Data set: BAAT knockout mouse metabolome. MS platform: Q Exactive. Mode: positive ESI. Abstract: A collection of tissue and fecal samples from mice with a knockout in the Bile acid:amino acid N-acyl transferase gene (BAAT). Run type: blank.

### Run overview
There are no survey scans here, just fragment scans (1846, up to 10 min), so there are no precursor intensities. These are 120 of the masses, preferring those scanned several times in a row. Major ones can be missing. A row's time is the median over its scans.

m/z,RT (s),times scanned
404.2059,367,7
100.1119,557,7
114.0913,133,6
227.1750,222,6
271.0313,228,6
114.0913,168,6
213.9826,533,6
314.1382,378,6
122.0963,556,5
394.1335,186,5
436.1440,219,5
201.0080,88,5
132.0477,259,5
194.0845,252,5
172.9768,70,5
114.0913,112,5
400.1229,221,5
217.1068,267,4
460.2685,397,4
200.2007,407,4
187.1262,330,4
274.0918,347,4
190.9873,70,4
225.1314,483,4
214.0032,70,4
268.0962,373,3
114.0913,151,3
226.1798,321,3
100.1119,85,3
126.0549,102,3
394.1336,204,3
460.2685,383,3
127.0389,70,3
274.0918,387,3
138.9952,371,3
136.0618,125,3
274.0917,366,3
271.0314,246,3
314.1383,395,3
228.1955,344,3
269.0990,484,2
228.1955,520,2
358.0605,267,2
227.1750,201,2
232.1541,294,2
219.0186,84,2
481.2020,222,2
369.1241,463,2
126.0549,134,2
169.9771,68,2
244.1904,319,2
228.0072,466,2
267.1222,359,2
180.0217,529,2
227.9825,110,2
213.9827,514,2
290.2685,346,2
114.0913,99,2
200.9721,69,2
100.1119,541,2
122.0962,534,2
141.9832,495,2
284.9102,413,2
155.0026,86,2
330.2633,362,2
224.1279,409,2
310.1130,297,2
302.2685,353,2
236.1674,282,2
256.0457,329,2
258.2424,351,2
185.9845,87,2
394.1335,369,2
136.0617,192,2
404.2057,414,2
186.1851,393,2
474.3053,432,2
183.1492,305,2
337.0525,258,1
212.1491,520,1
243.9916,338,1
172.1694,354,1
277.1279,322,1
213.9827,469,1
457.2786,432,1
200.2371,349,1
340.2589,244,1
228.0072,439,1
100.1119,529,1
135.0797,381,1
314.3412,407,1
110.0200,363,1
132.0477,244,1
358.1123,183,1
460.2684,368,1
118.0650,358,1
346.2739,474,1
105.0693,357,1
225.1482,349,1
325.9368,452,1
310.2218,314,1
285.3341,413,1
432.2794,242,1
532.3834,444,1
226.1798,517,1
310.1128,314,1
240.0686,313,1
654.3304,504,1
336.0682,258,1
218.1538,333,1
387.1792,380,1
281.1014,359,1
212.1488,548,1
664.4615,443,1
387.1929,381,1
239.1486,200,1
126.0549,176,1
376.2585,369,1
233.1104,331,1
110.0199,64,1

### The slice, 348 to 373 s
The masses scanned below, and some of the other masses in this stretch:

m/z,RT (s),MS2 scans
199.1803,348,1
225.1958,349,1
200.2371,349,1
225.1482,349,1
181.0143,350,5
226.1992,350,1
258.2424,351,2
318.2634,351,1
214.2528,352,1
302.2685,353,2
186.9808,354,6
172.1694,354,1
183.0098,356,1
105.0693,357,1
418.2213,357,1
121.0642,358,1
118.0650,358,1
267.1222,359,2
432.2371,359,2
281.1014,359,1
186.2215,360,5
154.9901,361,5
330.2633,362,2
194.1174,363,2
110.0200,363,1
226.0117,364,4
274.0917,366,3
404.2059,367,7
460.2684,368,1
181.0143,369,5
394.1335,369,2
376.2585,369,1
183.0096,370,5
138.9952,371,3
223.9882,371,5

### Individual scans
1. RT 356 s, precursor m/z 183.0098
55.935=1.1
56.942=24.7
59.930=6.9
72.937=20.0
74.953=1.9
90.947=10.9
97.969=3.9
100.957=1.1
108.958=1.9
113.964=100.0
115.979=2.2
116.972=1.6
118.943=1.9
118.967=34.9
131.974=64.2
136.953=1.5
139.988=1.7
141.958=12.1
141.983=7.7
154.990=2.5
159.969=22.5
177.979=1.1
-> Reads as inorganic or metal-containing ion.

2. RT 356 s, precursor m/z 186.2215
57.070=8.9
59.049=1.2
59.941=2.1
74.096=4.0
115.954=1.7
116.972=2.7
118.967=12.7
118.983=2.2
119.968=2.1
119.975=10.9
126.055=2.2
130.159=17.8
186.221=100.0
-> Ion formula C12H28N+; adduct and structure open.

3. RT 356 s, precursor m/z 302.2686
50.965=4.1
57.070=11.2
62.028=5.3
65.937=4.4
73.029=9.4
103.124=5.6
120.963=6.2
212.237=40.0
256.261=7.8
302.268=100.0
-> Ion formula C17H36NO3+; adduct and structure open. This scan alone may not settle the call.
Assigned peaks: 57.070 = C4H9+; 73.029 = C3H5O2+; 212.237 = C14H30N+ (loss of C3H6O3); 302.268 = C17H36NO3+ precursor
Structure candidates, most likely first: 9% 3-[5-(nonylamino)pentoxy]propanoic acid, CCCCCCCCCNCCCCCOCCC(=O)O as [M+H]+; 5% 2-tetradecyloxirane-2-carboxylic acid, CCCCCCCCCCCCCCC1(C(=O)O)CO1 as [M+NH4]+; 3% 3-[2-(dodecylamino)ethoxy]propanoic acid, CCCCCCCCCCCCNCCOCCC(=O)O as [M+H]+; 83% something else

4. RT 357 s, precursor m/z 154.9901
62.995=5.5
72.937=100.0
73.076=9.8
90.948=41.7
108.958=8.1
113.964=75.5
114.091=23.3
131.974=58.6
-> Reads as inorganic or metal-containing ion.

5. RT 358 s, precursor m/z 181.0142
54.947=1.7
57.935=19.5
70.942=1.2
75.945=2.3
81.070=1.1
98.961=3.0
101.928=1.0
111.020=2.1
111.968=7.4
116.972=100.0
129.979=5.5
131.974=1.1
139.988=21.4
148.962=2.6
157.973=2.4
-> Reads as inorganic or metal-containing ion.

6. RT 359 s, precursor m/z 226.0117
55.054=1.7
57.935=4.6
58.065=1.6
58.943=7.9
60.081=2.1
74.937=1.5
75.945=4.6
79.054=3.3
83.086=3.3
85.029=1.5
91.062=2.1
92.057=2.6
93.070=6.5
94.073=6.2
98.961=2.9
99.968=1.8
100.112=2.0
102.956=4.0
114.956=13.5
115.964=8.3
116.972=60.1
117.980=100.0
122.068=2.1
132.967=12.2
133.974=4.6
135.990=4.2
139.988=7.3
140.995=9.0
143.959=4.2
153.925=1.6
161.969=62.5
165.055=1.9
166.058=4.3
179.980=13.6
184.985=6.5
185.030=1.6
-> Reads as inorganic or metal-containing ion.

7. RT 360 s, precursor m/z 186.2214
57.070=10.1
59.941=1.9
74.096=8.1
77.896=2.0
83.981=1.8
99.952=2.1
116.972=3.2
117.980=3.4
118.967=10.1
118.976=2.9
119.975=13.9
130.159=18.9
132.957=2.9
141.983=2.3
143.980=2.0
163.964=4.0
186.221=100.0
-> Ion formula C12H28N+; adduct and structure open.

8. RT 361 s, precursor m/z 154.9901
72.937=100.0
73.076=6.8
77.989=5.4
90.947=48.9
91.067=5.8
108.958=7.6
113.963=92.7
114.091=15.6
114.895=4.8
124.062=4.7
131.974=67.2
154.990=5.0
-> Reads as inorganic or metal-containing ion.

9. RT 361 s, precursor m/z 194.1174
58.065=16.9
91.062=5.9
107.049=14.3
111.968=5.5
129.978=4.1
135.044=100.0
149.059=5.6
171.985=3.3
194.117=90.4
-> [M]+ of C11H16NO2; best candidate, uncertain: (4-carboxyphenyl)methyl-trimethylazanium, C[N+](C)(C)Cc1ccc(C(=O)O)cc1.
Assigned peaks: 58.065 = C3H8N+; 107.049 = C7H7O+ (loss of C4H9NO); 135.044 = C8H7O2+ (loss of C3H9N); 149.059 = C9H9O2+ (loss of C2H7N); 194.117 = C11H16NO2+ precursor
Structure candidates for C11H16NO2 [M]+, most likely first: 58% (4-carboxyphenyl)methyl-trimethylazanium, C[N+](C)(C)Cc1ccc(C(=O)O)cc1; 6% (3-carboxyphenyl)methyl-trimethylazanium, C[N+](C)(C)Cc1cccc(C(=O)O)c1; 36% something else

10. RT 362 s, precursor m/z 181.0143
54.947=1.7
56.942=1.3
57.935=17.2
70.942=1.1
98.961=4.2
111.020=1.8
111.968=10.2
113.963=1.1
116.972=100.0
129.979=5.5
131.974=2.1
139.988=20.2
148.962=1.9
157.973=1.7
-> Reads as inorganic or metal-containing ion.

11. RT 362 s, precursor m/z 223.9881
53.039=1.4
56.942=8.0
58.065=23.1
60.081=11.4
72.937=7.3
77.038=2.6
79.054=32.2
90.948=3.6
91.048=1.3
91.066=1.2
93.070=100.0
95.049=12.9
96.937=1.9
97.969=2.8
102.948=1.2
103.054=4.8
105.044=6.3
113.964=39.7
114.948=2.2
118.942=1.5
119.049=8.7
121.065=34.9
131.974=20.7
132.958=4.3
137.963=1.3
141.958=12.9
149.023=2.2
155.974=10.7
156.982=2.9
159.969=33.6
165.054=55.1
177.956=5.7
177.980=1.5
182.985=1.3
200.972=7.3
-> Reads as inorganic or metal-containing ion. This scan alone may not settle the call.

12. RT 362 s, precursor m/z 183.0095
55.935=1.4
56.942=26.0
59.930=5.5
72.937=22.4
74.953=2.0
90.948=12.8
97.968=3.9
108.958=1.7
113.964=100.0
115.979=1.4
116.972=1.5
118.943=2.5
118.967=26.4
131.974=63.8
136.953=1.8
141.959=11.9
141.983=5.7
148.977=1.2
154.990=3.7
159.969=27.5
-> Reads as inorganic or metal-containing ion.

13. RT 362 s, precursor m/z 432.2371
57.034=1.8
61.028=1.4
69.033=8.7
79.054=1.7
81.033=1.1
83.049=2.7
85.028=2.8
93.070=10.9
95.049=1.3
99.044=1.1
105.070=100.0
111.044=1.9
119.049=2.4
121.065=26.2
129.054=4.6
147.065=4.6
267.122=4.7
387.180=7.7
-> Best ion formula, uncertain: C24H34NO6+.
Assigned peaks: 69.033 = C4H5O+; 93.070 = C7H9+; 105.070 = C8H9+; 121.065 = C8H9O+; 129.054 = C6H9O3+; 147.065 = C6H11O4+; 267.122 = C14H19O5+; 387.180 = C22H27O6+ (loss of C2H7N)

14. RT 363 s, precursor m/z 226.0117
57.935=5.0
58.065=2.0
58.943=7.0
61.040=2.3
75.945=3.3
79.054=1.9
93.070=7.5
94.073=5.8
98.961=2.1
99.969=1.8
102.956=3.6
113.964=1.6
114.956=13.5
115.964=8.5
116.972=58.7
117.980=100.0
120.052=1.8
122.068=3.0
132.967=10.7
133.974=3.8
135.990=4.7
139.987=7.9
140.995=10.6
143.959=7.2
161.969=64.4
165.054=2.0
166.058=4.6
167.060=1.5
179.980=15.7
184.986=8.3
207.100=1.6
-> Reads as inorganic or metal-containing ion.

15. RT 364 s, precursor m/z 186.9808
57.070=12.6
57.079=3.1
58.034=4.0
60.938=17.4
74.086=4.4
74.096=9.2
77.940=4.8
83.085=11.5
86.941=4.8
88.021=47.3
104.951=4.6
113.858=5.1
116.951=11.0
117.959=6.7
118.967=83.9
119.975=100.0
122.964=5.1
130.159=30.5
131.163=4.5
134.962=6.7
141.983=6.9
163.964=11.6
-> Reads as inorganic or metal-containing ion.

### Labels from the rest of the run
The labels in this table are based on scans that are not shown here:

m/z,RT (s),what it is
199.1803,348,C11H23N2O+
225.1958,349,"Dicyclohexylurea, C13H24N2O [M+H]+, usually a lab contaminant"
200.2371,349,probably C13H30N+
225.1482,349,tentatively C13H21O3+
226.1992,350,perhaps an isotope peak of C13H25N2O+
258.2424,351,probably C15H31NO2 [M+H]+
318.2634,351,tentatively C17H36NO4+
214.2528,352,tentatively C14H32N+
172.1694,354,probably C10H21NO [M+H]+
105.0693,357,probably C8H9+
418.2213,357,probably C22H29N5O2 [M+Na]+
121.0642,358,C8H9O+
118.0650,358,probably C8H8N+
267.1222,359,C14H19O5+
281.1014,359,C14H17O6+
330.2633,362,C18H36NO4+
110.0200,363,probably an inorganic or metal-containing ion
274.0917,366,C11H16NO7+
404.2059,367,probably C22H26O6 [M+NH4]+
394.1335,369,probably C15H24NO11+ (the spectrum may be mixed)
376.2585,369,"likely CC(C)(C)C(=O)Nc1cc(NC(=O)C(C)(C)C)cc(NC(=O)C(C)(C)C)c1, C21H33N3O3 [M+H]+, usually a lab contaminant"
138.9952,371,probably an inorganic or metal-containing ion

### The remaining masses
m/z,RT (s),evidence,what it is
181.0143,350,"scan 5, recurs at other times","probably an inorganic or metal-containing ion (perhaps background, or a peak's tail)"
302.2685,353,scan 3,probably C17H36NO3+
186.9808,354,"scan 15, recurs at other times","probably an inorganic or metal-containing ion (perhaps background, or a peak's tail)"
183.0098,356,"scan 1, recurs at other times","probably an inorganic or metal-containing ion (perhaps background, or a peak's tail)"
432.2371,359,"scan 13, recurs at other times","tentatively C24H34NO6+ (perhaps background, or a peak's tail)"
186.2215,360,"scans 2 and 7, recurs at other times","probably C12H28N+ (perhaps background, or a peak's tail)"
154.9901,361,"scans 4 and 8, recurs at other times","probably an inorganic or metal-containing ion (perhaps background, or a peak's tail)"
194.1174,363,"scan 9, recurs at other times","tentatively (4-carboxyphenyl)methyl-trimethylazanium, C11H16NO2 [M]+, usually a lab contaminant (perhaps background, or a peak's tail)"
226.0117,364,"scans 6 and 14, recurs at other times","probably an inorganic or metal-containing ion (perhaps background, or a peak's tail)"
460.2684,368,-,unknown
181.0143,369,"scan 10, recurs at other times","probably an inorganic or metal-containing ion (perhaps background, or a peak's tail)"
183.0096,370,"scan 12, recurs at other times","probably an inorganic or metal-containing ion (perhaps background, or a peak's tail)"
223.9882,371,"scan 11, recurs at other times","probably an inorganic or metal-containing ion (perhaps background, or a peak's tail)"